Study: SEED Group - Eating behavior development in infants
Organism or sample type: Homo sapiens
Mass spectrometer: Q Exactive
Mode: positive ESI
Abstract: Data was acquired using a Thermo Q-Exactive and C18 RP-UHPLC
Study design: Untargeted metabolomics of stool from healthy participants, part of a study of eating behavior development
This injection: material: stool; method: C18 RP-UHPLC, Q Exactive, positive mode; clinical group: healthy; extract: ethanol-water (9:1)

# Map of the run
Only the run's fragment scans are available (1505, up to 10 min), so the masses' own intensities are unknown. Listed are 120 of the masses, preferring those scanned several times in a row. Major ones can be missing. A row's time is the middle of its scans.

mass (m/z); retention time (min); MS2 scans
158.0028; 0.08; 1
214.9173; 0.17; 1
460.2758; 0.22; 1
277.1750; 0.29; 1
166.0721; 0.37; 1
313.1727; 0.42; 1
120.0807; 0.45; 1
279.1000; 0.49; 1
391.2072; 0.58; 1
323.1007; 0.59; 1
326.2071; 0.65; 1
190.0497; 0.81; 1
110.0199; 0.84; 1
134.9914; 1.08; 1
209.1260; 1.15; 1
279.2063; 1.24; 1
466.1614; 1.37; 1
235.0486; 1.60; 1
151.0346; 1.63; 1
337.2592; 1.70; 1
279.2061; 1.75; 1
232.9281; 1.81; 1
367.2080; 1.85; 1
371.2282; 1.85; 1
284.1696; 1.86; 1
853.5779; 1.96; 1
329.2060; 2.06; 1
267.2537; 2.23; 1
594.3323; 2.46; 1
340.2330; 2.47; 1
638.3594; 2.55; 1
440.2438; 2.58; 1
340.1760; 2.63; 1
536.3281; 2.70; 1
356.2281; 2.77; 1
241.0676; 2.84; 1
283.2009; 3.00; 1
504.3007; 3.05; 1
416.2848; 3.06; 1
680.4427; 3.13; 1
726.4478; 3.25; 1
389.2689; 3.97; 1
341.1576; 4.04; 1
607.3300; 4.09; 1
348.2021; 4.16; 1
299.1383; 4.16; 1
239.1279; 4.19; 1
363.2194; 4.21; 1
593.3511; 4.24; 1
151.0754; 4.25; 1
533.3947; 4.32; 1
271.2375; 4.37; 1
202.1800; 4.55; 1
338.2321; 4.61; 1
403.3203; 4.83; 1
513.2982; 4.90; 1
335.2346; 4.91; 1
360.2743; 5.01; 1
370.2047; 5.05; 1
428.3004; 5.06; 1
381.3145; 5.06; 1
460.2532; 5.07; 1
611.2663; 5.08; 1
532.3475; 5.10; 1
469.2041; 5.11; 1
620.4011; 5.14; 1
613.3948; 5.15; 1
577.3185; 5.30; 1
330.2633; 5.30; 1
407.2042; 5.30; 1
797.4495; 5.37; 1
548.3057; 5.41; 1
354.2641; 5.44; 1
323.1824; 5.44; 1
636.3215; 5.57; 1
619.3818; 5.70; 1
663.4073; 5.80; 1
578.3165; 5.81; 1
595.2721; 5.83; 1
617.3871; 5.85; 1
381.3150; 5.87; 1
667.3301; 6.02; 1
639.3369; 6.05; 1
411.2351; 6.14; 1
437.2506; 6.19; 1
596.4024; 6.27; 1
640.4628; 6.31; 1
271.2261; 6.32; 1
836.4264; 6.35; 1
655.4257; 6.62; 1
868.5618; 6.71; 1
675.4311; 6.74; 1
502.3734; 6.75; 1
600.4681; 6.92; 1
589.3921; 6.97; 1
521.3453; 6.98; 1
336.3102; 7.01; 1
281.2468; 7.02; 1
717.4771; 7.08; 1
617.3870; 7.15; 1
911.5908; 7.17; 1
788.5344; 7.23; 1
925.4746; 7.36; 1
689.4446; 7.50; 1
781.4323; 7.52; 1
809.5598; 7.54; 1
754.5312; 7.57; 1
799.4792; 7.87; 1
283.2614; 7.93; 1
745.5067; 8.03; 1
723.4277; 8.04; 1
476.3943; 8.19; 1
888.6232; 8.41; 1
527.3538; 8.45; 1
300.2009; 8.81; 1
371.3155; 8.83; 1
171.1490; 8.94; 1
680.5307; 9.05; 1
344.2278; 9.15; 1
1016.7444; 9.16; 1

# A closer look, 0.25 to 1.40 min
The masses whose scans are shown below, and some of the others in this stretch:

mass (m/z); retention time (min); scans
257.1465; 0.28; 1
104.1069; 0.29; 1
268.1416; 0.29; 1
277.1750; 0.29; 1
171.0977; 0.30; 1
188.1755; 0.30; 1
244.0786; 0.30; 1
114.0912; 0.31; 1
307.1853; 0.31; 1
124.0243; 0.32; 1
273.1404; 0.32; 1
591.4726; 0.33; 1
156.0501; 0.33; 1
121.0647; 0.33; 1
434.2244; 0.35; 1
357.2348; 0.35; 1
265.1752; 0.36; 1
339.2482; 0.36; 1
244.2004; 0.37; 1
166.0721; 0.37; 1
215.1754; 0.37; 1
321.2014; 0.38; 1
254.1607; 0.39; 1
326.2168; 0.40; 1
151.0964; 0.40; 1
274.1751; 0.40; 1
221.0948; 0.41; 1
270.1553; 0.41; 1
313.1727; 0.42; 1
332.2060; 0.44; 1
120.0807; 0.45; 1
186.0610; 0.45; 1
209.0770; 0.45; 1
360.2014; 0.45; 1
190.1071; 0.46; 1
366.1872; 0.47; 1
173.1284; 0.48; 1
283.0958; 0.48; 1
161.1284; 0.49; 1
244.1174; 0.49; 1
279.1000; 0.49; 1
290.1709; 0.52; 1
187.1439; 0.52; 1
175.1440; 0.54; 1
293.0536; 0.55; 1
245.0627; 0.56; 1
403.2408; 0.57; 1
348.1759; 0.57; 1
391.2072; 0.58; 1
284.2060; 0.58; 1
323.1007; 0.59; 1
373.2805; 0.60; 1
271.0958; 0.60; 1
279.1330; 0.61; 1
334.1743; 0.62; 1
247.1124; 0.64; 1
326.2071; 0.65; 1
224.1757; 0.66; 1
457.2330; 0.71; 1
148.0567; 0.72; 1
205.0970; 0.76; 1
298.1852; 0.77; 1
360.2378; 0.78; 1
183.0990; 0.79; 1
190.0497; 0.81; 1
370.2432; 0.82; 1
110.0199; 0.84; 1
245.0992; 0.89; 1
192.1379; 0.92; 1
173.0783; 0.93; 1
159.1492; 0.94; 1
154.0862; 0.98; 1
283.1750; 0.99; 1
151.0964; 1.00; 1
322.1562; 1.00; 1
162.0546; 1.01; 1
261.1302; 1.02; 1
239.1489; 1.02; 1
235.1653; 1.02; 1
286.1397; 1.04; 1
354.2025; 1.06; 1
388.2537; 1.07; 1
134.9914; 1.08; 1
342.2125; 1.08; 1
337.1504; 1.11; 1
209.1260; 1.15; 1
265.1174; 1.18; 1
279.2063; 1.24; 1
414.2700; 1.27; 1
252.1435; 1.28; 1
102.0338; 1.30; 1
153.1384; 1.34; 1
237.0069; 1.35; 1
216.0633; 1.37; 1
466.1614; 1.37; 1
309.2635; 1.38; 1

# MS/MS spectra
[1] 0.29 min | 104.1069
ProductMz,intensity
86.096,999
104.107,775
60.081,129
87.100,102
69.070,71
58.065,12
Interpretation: The ion is C5H14NO+. Estimated probability 1.00.
Peak formulas, by exact mass:
- 104.107 precursor
- 86.096 C5H12N+ (H2O lost)
- 69.070 C5H9+ (H2O + NH3 lost)
- 60.081 C3H10N+ (C2H4O lost)

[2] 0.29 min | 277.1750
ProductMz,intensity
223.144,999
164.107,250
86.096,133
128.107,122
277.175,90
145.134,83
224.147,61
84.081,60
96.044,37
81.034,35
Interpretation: C12H25N2O5+; most likely C12H24N2O5 as [M+H]+. No structure assigned. Estimated probability 0.99.
Structure candidates for C12H24N2O5 [M+H]+, most likely first:
- CC(=O)NCCCCCNCC(=O)C(O)C(O)CO (in silico) 0.15
- CC(=O)NCCCCCNCC1(O)OCC(O)C1O (in silico) 0.05
- other 0.80
Peak formulas, by exact mass:
- 277.175 precursor
- 223.144 C12H19N2O2+ (3 H2O lost)
- 164.107 C10H14NO+
- 145.134 C7H17N2O+ (C5H8O4 lost)
- 128.107 C7H14NO+ (C5H11NO4 lost)
- 86.096 C5H12N+ (C7H13NO5 lost)
- 84.081 C5H10N+ (C7H15NO5 lost)

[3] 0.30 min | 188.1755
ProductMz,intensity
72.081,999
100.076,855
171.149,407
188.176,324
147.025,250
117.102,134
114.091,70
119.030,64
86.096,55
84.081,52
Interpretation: [M+H]+, C9H21N3O, CC(=O)NCCCNCCCCN, N1-Acetylspermidine [level 2].
Peak formulas, by exact mass:
- 188.176 precursor
- 171.149 C9H19N2O+ (NH3 lost)
- 117.102 C5H13N2O+ (C4H9N lost)
- 114.091 C6H12NO+ (C3H10N2 lost)
- 100.076 C5H10NO+ (C4H12N2 lost)
- 84.081 C5H10N+ (C4H12N2O lost)
- 72.081 C4H10N+ (C5H12N2O lost)

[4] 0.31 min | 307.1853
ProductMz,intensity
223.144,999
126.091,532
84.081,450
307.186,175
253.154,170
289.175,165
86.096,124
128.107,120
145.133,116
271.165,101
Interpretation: C13H27N2O6+; most likely C13H26N2O6 as [M+H]+. No structure assigned. Estimated probability 1.00.
Structure candidates for C13H26N2O6 [M+H]+, most likely first:
- CC(=O)NCCCCCNCC(=O)C(O)C(O)C(O)CO (in silico) 0.18
- CC(=O)NCCCCCNCC1(O)OC(CO)C(O)C1O (in silico) 0.03
- other 0.79
Peak formulas, by exact mass:
- 307.186 precursor
- 289.175 C13H25N2O5+ (H2O lost)
- 271.165 C13H23N2O4+ (2 H2O lost)
- 253.154 C13H21N2O3+ (3 H2O lost)
- 223.144 C12H19N2O2+
- 145.133 C7H17N2O+ (C6H10O5 lost)
- 128.107 C7H14NO+ (C6H13NO5 lost)
- 126.091 C7H12NO+ (C6H15NO5 lost)
- 86.096 C5H12N+
- 84.081 C5H10N+

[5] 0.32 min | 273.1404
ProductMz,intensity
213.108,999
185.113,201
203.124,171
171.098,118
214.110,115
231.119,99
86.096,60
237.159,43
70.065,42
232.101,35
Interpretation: Tentative composition C10H22N2NaO5+. Another ion of the same compound would help confirm this.

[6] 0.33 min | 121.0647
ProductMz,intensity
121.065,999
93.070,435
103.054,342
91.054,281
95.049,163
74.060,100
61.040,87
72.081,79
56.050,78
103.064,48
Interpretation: The ion is C8H9O+. Estimated probability 1.00.
Peak formulas, by exact mass:
- 121.065 precursor
- 103.054 C8H7+ (H2O lost)
- 95.049 C6H7O+ (C2H2 lost)
- 93.070 C7H9+ (CO lost)
- 91.054 C7H7+ (CH2O lost)

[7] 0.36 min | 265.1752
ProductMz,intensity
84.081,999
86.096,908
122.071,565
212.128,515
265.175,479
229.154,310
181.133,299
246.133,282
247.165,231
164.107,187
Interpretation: C11H25N2O5+; most likely C11H24N2O5 as [M+H]+. No structure assigned. Estimated probability 0.96.
Structure candidates for C11H24N2O5 [M+H]+, most likely first:
- NCCCCCNCC(=O)C(O)C(O)C(O)CO (in silico) 0.13
- NCCCCCNC(C=O)C(O)C(O)C(O)CO (in silico) 0.03
- other 0.84
Peak formulas, by exact mass:
- 265.175 precursor
- 247.165 C11H23N2O4+ (H2O lost)
- 229.154 C11H21N2O3+ (2 H2O lost)
- 212.128 C11H18NO3+ (2 H2O + NH3 lost)
- 181.133 C10H17N2O+
- 164.107 C10H14NO+
- 86.096 C5H12N+ (C6H13NO5 lost)
- 84.081 C5H10N+ (C6H15NO5 lost)

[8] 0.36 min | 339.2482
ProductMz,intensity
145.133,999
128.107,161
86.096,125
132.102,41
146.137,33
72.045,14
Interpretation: By mass alone: 145.133 C7H17N2O+, 128.107 C7H14NO+, 86.096 C5H12N+. Formula candidates: C15H35N2O6+, score 0.33.

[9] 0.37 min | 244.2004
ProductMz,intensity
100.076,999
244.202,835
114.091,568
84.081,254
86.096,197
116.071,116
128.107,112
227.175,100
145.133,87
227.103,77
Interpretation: The ion is C12H26N3O2+. Estimated probability 1.00. Class: Carboxylic acids and derivatives.
Peak formulas, by exact mass:
- 244.202 precursor
- 227.175 C12H23N2O2+ (NH3 lost)
- 145.133 C7H17N2O+ (C5H9NO lost)
- 128.107 C7H14NO+ (C5H12N2O lost)
- 116.071 C5H10NO2+ (C7H16N2 lost)
- 114.091 C6H12NO+ (C6H14N2O lost)
- 100.076 C5H10NO+ (C7H16N2O lost)
- 86.096 C5H12N+ (C7H14N2O2 lost)
- 84.081 C5H10N+ (C7H16N2O2 lost)

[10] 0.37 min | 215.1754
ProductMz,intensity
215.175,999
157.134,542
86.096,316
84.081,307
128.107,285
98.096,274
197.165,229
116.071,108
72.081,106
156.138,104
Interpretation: C11H23N2O2+; most likely C11H22N2O2 as [M+H]+. No structure assigned. Estimated probability 0.98.
Peak formulas, by exact mass:
- 215.175 precursor
- 197.165 C11H21N2O+ (H2O lost)
- 157.134 C8H17N2O+ (C3H6O lost)
- 156.138 C9H18NO+ (C2H5NO lost)
- 128.107 C7H14NO+ (C4H9NO lost)
- 116.071 C5H10NO2+ (C6H13N lost)
- 98.096 C6H12N+ (C5H11NO2 lost)
- 86.096 C5H12N+ (C6H11NO2 lost)
- 84.081 C5H10N+ (C6H13NO2 lost)
- 72.081 C4H10N+ (C7H13NO2 lost)

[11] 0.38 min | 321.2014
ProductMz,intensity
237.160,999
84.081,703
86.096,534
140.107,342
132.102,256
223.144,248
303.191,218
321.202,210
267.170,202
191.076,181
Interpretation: C14H29N2O6+; most likely C14H28N2O6 as [M+H]+. No structure assigned. Estimated probability 0.94.
Structure candidates for C14H28N2O6 [M+H]+, most likely first:
- CCC(=O)NCCCCCNCC(=O)C(O)C(O)C(O)CO (in silico) 0.20
- other 0.80
Peak formulas, by exact mass:
- 321.202 precursor
- 303.191 C14H27N2O5+ (H2O lost)
- 267.170 C14H23N2O3+ (3 H2O lost)
- 237.160 C13H21N2O2+
- 223.144 C12H19N2O2+
- 140.107 C8H14NO+ (C6H15NO5 lost)
- 132.102 C6H14NO2+ (C8H15NO4 lost)
- 86.096 C5H12N+
- 84.081 C5H10N+

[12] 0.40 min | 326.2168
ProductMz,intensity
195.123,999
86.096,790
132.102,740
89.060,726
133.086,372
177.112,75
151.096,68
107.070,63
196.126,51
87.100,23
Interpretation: The ion is C14H32NO7+. Another ion of the same compound would help confirm this. Estimated probability 0.91.
Peak formulas, by exact mass:
- 195.123 C8H19O5+ (C6H13NO2 lost)
- 177.112 C8H17O4+ (C6H15NO3 lost)
- 151.096 C6H15O4+ (C8H17NO3 lost)
- 132.102 C6H14NO2+ (C8H18O5 lost)
- 107.070 C4H11O3+
- 89.060 C4H9O2+
- 86.096 C5H12N+

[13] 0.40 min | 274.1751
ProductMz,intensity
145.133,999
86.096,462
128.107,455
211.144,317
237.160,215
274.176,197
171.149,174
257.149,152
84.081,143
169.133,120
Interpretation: C12H24N3O4+; most likely C12H23N3O4 as [M+H]+. No structure assigned. Estimated probability 0.97.
Structure candidates for C12H23N3O4 [M+H]+, most likely first:
- CC(=O)NCCCCCNC(=O)CCC(N)C(=O)O (in silico) 0.17
- other 0.83
Peak formulas, by exact mass:
- 274.176 precursor
- 257.149 C12H21N2O4+ (NH3 lost)
- 211.144 C11H19N2O2+ (CH5NO2 lost)
- 171.149 C9H19N2O+ (C3H5NO3 lost)
- 169.133 C9H17N2O+ (C3H7NO3 lost)
- 145.133 C7H17N2O+ (C5H7NO3 lost)
- 128.107 C7H14NO+ (C5H10N2O3 lost)
- 86.096 C5H12N+ (C7H12N2O4 lost)
- 84.081 C5H10N+ (C7H14N2O4 lost)

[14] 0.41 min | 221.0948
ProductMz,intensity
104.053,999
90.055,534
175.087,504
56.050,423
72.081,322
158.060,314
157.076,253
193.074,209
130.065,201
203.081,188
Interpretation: C8H17N2O3S+; most likely C8H16N2O3S as [M+H]+. No structure assigned. Estimated probability 0.84.
Structure candidates for C8H16N2O3S [M+H]+, most likely first:
- H-Met-Ala-OH, CSCCC(N)C(=O)NC(C)C(=O)O 0.14
- Alanyl-methionine, CSCCC(NC(=O)C(C)N)C(=O)O 0.12
- other 0.74
Peak formulas, by exact mass:
- 104.053 C4H10NS+ (C4H7NO3 lost)
- 90.055 C3H8NO2+ (C5H9NOS lost)
- 72.081 C4H10N+ (C4H7NO3S lost)
- 56.050 C3H6N+ (C5H11NO3S lost)

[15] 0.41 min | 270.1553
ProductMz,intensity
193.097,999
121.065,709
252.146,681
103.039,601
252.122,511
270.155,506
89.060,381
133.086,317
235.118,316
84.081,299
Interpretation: C11H20N5O3+; most likely C11H19N5O3 as [M+H]+. No structure assigned. Estimated probability 0.78.
Peak formulas, by exact mass:
- 270.155 precursor
- 252.146 C11H18N5O2+ (H2O lost)
- 252.122 C11H16N4O3+•
- 235.118 C11H15N4O2+ (H2O + NH3 lost)
- 193.097 C10H13N2O2+ (CH7N3O lost)
- 121.065 C8H9O+ (C3H11N5O2 lost)
- 103.039 C4H7O3+ (C7H13N5 lost)
- 84.081 C5H10N+ (C6H10N4O3 lost)

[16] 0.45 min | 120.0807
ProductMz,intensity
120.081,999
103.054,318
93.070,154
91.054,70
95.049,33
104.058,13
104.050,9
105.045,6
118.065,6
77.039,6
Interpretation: The ion is C8H10N+. Estimated probability 1.00.
Peak formulas, by exact mass:
- 120.081 precursor
- 103.054 C8H7+ (NH3 lost)
- 93.070 C7H9+ (HCN lost)
- 91.054 C7H7+ (CH3N lost)

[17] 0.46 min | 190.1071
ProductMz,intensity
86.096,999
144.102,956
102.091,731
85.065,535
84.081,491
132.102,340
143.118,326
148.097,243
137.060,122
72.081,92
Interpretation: The ion is C8H16NO4+. Estimated probability 1.00.
Peak formulas, by exact mass:
- 148.097 C6H14NO3+ (C2H2O lost)
- 144.102 C7H14NO2+ (CH2O2 lost)
- 137.060 C8H9O2+ (2 H2O + NH3 lost)
- 132.102 C6H14NO2+ (C2H2O2 lost)
- 102.091 C5H12NO+ (C3H4O3 lost)
- 86.096 C5H12N+ (C3H4O4 lost)
- 85.065 C5H9O+ (C3H7NO3 lost)
- 84.081 C5H10N+ (C3H6O4 lost)
- 72.081 C4H10N+ (C4H6O4 lost)

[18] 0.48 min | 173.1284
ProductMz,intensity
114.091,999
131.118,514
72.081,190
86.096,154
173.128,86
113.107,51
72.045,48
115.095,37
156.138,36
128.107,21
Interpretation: [M+H]+ of N-(4-acetamidobutyl)acetamide (C8H16N2O2); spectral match. CC(=O)NCCCCNC(C)=O.
Peak formulas, by exact mass:
- 173.128 precursor
- 131.118 C6H15N2O+ (C2H2O lost)
- 128.107 C7H14NO+ (CH3NO lost)
- 114.091 C6H12NO+ (C2H5NO lost)
- 113.107 C6H13N2+ (C2H4O2 lost)
- 86.096 C5H12N+ (C3H5NO2 lost)
- 72.081 C4H10N+ (C4H7NO2 lost)
- 72.045 C3H6NO+ (C5H11NO lost)

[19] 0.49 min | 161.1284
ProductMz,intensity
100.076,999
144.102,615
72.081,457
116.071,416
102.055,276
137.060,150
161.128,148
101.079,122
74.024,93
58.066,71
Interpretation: The ion is C7H17N2O2+. Estimated probability 1.00.
Peak formulas, by exact mass:
- 161.128 precursor
- 144.102 C7H14NO2+ (NH3 lost)
- 116.071 C5H10NO2+ (C2H7N lost)
- 102.055 C4H8NO2+ (C3H9N lost)
- 100.076 C5H10NO+ (C2H7NO lost)
- 74.024 C2H4NO2+ (C5H13N lost)
- 72.081 C4H10N+ (C3H7NO2 lost)
- 58.066 C3H8N+ (C4H9NO2 lost)

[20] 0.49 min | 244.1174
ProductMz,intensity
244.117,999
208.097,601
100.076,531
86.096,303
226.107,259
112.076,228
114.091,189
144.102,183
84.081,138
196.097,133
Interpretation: Tentative composition C11H18NO5+. Estimated probability 0.63.
Peak formulas, by exact mass:
- 244.117 precursor
- 226.107 C11H16NO4+ (H2O lost)
- 208.097 C11H14NO3+ (2 H2O lost)
- 196.097 C10H14NO3+ (CH4O2 lost)
- 144.102 C7H14NO2+ (C4H4O3 lost)
- 114.091 C6H12NO+ (C5H6O4 lost)
- 112.076 C6H10NO+ (C5H8O4 lost)
- 100.076 C5H10NO+ (C6H8O4 lost)
- 86.096 C5H12N+ (C6H6O5 lost)
- 84.081 C5H10N+ (C6H8O5 lost)

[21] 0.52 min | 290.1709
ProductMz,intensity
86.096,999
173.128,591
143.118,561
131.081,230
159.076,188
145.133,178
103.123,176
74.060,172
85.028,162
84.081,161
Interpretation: C12H24N3O5+; most likely C12H23N3O5 as [M+H]+. No structure assigned. Estimated probability 0.94.
Peak formulas, by exact mass:
- 173.128 C8H17N2O2+ (C4H7NO3 lost)
- 159.076 C6H11N2O3+ (C6H13NO2 lost)
- 145.133 C7H17N2O+ (C5H7NO4 lost)
- 143.118 C7H15N2O+ (C5H9NO4 lost)
- 131.081 C5H11N2O2+ (C7H13NO3 lost)
- 103.123 C5H15N2+ (C7H9NO5 lost)
- 86.096 C5H12N+
- 85.028 C4H5O2+
- 84.081 C5H10N+
- 74.060 C3H8NO+

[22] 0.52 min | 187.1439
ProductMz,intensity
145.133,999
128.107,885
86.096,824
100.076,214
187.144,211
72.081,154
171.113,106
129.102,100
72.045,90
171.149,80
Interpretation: Putatively N-(5-acetamidopentyl)acetamide (C9H18N2O2, [M+H]+): C(CCCCNC(C)=O)NC(C)=O.
Peak formulas, by exact mass:
- 187.144 precursor
- 145.133 C7H17N2O+ (C2H2O lost)
- 128.107 C7H14NO+ (C2H5NO lost)
- 100.076 C5H10NO+ (C4H9NO lost)
- 86.096 C5H12N+ (C4H7NO2 lost)
- 72.081 C4H10N+ (C5H9NO2 lost)
- 72.045 C3H6NO+ (C6H13NO lost)

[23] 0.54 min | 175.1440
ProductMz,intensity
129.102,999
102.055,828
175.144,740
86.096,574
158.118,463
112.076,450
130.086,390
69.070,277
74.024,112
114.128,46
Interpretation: The ion is C8H19N2O2+. Estimated probability 1.00.
Peak formulas, by exact mass:
- 175.144 precursor
- 158.118 C8H16NO2+ (NH3 lost)
- 130.086 C6H12NO2+ (C2H7N lost)
- 129.102 C6H13N2O+ (C2H6O lost)
- 114.128 C7H16N+ (CH3NO2 lost)
- 112.076 C6H10NO+
- 102.055 C4H8NO2+ (C4H11N lost)
- 86.096 C5H12N+ (C3H7NO2 lost)
- 74.024 C2H4NO2+ (C6H15N lost)
- 69.070 C5H9+ (C3H10N2O2 lost)

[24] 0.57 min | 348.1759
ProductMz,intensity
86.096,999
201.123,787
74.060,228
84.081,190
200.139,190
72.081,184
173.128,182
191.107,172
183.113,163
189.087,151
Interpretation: C14H26N3O7+; most likely C14H25N3O7 as [M+H]+. No structure assigned. Estimated probability 0.98.
Peak formulas, by exact mass:
- 201.123 C9H17N2O3+ (C5H9NO4 lost)
- 200.139 C9H18N3O2+ (C5H8O5 lost)
- 191.107 C12H15O2+
- 189.087 C7H13N2O4+ (C7H13NO3 lost)
- 183.113 C9H15N2O2+ (C5H11NO5 lost)
- 173.128 C8H17N2O2+ (C6H9NO5 lost)
- 86.096 C5H12N+
- 84.081 C5H10N+
- 74.060 C3H8NO+
- 72.081 C4H10N+

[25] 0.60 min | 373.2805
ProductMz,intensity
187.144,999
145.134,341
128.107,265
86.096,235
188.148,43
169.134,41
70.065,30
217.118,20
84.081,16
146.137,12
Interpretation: Elutes with scan 22, and together they fit one molecule, C9H18N2O2, as [M+H]+ there and [2M+H]+ here. That would make the ion C18H37N4O4+.
Peak formulas, by exact mass:
- 187.144 C9H19N2O2+ (C9H18N2O2 lost)
- 169.134 C9H17N2O+
- 145.134 C7H17N2O+
- 128.107 C7H14NO+
- 86.096 C5H12N+

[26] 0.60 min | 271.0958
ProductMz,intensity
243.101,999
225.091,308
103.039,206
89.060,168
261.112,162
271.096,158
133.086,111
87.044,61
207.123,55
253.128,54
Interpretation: Ion C16H15O4+; neutral C16H14O4, RDBE 10; structure open.
Peak formulas, by exact mass:
- 271.096 precursor
- 243.101 C15H15O3+ (CO lost)
- 225.091 C15H13O2+ (CH2O2 lost)
- 103.039 C4H7O3+ (C12H8O lost)
- 87.044 C4H7O2+ (C12H8O2 lost)

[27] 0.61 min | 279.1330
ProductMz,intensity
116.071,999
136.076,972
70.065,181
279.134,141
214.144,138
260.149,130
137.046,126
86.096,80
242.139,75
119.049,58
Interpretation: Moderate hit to tyrosyl-proline, NC(Cc1ccc(O)cc1)C(=O)N1CCCC1C(=O)O; C14H18N2O4 as [M+H]+. The formula is firmer than the structure.
Peak formulas, by exact mass:
- 279.134 precursor
- 136.076 C8H10NO+ (C6H9NO3 lost)
- 119.049 C8H7O+ (C6H12N2O3 lost)
- 116.071 C5H10NO2+ (C9H9NO2 lost)
- 86.096 C5H12N+ (C9H7NO4 lost)
- 70.065 C4H8N+

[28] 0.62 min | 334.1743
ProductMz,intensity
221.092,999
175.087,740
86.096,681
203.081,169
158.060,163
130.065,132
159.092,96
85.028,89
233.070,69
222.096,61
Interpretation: C17H24N3O4+; most likely C17H23N3O4 as [M+H]+. No structure assigned. Estimated probability 0.95.
Structure candidates for C17H23N3O4 [M+H]+, most likely first:
- CC(C)CC(N)C(=O)NC(CC1C(=O)Nc2ccccc21)C(=O)O (in silico) 0.11
- other 0.89
Peak formulas, by exact mass:
- 221.092 C11H13N2O3+ (C6H11NO lost)
- 203.081 C11H11N2O2+ (C6H13NO2 lost)
- 175.087 C10H11N2O+ (C7H13NO3 lost)
- 159.092 C10H11N2+ (C7H13NO4 lost)
- 158.060 C10H8NO+ (C7H16N2O3 lost)
- 130.065 C9H8N+
- 86.096 C5H12N+
- 85.028 C4H5O2+

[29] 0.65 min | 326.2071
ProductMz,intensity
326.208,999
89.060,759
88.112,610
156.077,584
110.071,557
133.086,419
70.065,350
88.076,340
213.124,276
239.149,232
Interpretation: C16H28N3O4+; most likely C16H27N3O4 as [M+H]+. No structure assigned. Estimated probability 0.96. Class: Polypeptides.
Structure candidates for C16H27N3O4 [M+H]+, most likely first:
- Ile-Pro-Pro, CCC(C)C(N)C(=O)N1CCCC1C(=O)N1CCCC1C(=O)O 0.21
- Leu-Pro-Pro, CC(C)CC(N)C(=O)N1CCCC1C(=O)N1CCCC1C(=O)O 0.14
- other 0.65
Peak formulas, by exact mass:
- 326.208 precursor
- 213.124 C10H17N2O3+ (C6H11NO lost)
- 156.077 C6H10N3O2+ (C10H18O2 lost)
- 110.071 C5H8N3+
- 88.112 C5H14N+
- 88.076 C4H10NO+
- 70.065 C4H8N+

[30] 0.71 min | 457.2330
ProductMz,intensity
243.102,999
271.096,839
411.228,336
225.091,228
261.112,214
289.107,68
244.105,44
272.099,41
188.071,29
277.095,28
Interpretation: The ion is C25H33N2O6+. Estimated probability 0.98.
Peak formulas, by exact mass:
- 411.228 C24H31N2O4+ (CH2O2 lost)
- 289.107 C16H17O5+ (C9H16N2O lost)
- 271.096 C16H15O4+ (C9H18N2O2 lost)
- 261.112 C15H17O4+ (C10H16N2O2 lost)
- 243.102 C15H15O3+
- 225.091 C15H13O2+

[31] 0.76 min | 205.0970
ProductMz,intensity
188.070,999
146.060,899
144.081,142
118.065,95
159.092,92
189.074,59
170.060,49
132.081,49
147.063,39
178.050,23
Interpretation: Neutral formula C11H12N2O2 ([M+H]+); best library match Tryptophan, SMILES NC(Cc1c[nH]c2ccccc12)C(=O)O. Alternative with the same formula: O=C(O)CNCc1c[nH]c2ccccc12.
Peak formulas, by exact mass:
- 188.070 C11H10NO2+ (NH3 lost)
- 170.060 C11H8NO+ (H2O + NH3 lost)
- 159.092 C10H11N2+ (CH2O2 lost)
- 146.060 C9H8NO+ (C2H5NO lost)
- 144.081 C10H10N+ (CH3NO2 lost)
- 132.081 C9H10N+ (C2H3NO2 lost)
- 118.065 C8H8N+ (C3H5NO2 lost)

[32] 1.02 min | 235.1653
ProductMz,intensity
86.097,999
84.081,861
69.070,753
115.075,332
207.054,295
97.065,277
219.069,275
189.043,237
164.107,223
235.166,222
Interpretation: Tentative composition C10H23N2O4+. Estimated probability 0.57.
Peak formulas, by exact mass:
- 235.166 precursor
- 164.107 C10H14NO+
- 115.075 C6H11O2+ (C4H12N2O2 lost)
- 97.065 C6H9O+
- 86.097 C5H12N+ (C5H11NO4 lost)
- 84.081 C5H10N+ (C5H13NO4 lost)
- 69.070 C5H9+ (C5H14N2O4 lost)

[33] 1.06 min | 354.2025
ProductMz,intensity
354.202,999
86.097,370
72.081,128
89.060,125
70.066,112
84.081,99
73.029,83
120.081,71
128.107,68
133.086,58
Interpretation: Formula candidates: C17H28N3O5+, score 0.77. The first would be C17H27N3O5 as [M+H]+. If C17H28N3O5+: peaks explained: 128.107 C7H14NO+, 120.081 C8H10N+, 86.097 C5H12N+, 84.081 C5H10N+, 73.029 C3H5O2+, 72.081 C4H10N+, 70.066 C4H8N+.

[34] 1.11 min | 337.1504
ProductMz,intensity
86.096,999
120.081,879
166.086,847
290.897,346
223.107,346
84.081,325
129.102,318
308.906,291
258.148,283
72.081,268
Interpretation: Tentative composition C15H21N4O5+. Estimated probability 0.52.
Structure candidates for C15H20N4O5 [M+H]+, most likely first:
- Asn-Gly-Phe, NC(=O)CC(N)C(=O)NCC(=O)NC(Cc1ccccc1)C(=O)O 0.21
- NCC(=O)NCC(=O)NC(Cc1ccccc1)C(=O)NCC(=O)O 0.06
- Gly-Asn-Phe, NCC(=O)NC(CC(N)=O)C(=O)NC(Cc1ccccc1)C(=O)O 0.04
- NCC(=O)NCC(=O)NCC(=O)NC(Cc1ccccc1)C(=O)O (in silico) 0.04
- other 0.65
Peak formulas, by exact mass:
- 258.148 C14H18N4O+•
- 223.107 C11H15N2O3+ (C4H6N2O2 lost)
- 166.086 C9H12NO2+ (C6H9N3O3 lost)
- 129.102 C6H13N2O+
- 120.081 C8H10N+
- 86.096 C5H12N+
- 84.081 C5H10N+
- 72.081 C4H10N+

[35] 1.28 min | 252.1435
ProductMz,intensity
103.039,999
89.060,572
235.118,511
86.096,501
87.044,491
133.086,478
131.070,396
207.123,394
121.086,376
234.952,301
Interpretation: The ion is C10H22NO6+. Estimated probability 0.97.
Peak formulas, by exact mass:
- 235.118 C10H19O6+ (NH3 lost)
- 207.123 C9H19O5+ (CH3NO lost)
- 131.070 C6H11O3+ (C4H11NO3 lost)
- 121.086 C5H13O3+ (C5H9NO3 lost)
- 103.039 C4H7O3+ (C6H15NO3 lost)
- 89.060 C4H9O2+ (C6H13NO4 lost)
- 87.044 C4H7O2+ (C6H15NO4 lost)

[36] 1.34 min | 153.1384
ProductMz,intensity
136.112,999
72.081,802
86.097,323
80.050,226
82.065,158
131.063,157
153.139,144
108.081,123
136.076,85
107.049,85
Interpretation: The ion is C9H17N2+. Estimated probability 1.00.
Peak formulas, by exact mass:
- 153.139 precursor
- 136.112 C9H14N+ (NH3 lost)
- 108.081 C7H10N+ (C2H7N lost)
- 86.097 C5H12N+ (C4H5N lost)
- 82.065 C5H8N+ (C4H9N lost)
- 80.050 C5H6N+ (C4H11N lost)
- 72.081 C4H10N+ (C5H7N lost)

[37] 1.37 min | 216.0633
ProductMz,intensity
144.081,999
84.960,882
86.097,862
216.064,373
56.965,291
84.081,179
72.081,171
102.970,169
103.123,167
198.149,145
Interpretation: Tentative composition C10H11NNaO3+. Another ion of the same compound would help confirm this.

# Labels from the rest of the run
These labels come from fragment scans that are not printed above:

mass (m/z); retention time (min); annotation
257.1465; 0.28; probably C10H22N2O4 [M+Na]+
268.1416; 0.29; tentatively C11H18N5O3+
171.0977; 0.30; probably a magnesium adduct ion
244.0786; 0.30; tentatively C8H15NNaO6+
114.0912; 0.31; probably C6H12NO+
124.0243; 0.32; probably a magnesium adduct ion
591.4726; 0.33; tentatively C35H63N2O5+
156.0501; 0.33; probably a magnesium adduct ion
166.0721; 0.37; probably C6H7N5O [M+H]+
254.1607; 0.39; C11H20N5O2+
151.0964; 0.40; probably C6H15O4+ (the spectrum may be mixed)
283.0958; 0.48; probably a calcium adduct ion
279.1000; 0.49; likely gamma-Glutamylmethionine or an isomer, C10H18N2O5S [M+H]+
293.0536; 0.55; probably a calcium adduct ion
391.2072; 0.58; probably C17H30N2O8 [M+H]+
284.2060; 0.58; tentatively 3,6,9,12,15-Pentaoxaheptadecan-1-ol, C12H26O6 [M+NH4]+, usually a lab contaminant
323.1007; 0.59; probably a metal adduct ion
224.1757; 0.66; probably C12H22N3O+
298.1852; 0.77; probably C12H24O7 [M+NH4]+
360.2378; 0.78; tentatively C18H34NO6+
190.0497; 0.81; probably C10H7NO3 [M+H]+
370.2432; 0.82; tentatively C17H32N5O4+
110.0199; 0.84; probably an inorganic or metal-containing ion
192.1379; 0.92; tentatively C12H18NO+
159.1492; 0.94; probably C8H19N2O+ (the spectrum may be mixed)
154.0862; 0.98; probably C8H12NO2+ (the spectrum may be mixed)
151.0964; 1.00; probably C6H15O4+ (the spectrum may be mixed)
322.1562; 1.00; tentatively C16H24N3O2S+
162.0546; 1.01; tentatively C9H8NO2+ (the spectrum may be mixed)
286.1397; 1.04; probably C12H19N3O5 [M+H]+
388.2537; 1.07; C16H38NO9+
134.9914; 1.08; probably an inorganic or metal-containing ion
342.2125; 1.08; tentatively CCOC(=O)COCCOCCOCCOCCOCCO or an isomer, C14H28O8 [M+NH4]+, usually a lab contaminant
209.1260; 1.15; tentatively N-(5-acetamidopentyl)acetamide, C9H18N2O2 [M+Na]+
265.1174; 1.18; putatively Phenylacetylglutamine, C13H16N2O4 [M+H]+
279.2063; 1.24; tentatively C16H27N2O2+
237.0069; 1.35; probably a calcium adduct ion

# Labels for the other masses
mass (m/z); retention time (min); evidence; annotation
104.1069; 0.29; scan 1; C5H14NO+
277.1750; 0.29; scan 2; probably C12H24N2O5 [M+H]+
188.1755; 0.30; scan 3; putatively N1-Acetylspermidine, C9H21N3O [M+H]+
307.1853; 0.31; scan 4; probably C13H26N2O6 [M+H]+
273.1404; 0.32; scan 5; tentatively C10H22N2NaO5+
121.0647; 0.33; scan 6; C8H9O+
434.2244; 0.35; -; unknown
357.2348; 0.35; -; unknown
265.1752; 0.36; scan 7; probably C11H24N2O5 [M+H]+
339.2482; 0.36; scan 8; unknown
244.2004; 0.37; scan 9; C12H26N3O2+
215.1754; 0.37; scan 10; probably C11H22N2O2 [M+H]+
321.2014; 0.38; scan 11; probably C14H28N2O6 [M+H]+
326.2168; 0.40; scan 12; probably C14H32NO7+
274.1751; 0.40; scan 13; probably C12H23N3O4 [M+H]+
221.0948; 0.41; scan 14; probably C8H16N2O3S [M+H]+
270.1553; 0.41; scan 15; probably C11H19N5O3 [M+H]+
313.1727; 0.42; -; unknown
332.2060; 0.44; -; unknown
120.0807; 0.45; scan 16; C8H10N+
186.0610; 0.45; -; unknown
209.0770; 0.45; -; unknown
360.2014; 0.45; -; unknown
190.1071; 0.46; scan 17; C8H16NO4+
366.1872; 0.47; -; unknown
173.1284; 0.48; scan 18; putatively N-(4-acetamidobutyl)acetamide, C8H16N2O2 [M+H]+
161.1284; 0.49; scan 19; C7H17N2O2+
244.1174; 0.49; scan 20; tentatively C11H18NO5+
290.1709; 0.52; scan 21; probably C12H23N3O5 [M+H]+
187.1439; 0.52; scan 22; putatively N-(5-acetamidopentyl)acetamide, C9H18N2O2 [M+H]+
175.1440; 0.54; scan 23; C8H19N2O2+
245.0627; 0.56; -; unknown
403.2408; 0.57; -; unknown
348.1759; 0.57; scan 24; probably C14H25N3O7 [M+H]+
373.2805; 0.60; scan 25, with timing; probably [2M+H]+ of the molecule that gives 187.1439 (putatively N-(5-acetamidopentyl)acetamide)
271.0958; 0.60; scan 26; C16H15O4+
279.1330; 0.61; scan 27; tentatively tyrosyl-proline or an isomer, C14H18N2O4 [M+H]+
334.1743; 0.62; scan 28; probably C17H23N3O4 [M+H]+
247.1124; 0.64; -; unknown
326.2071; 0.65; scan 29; probably C16H27N3O4 [M+H]+
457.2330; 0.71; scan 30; C25H33N2O6+
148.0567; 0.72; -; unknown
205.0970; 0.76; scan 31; putatively Tryptophan or an isomer, C11H12N2O2 [M+H]+
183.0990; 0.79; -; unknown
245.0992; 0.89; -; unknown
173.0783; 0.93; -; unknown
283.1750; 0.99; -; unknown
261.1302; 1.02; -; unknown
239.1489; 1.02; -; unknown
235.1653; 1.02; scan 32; tentatively C10H23N2O4+
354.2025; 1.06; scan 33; unknown
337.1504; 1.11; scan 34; tentatively C15H21N4O5+
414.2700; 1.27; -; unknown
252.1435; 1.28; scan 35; C10H22NO6+
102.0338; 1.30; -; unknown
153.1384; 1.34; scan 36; C9H17N2+
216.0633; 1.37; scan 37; tentatively C10H11NNaO3+
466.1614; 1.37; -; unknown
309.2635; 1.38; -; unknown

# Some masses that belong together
- At 0.52 min, 2 masses probably come from one molecule, putatively N-(5-acetamidopentyl)acetamide (C9H18N2O2): 187.1439 [M+H]+ and 373.2805 [2M+H]+.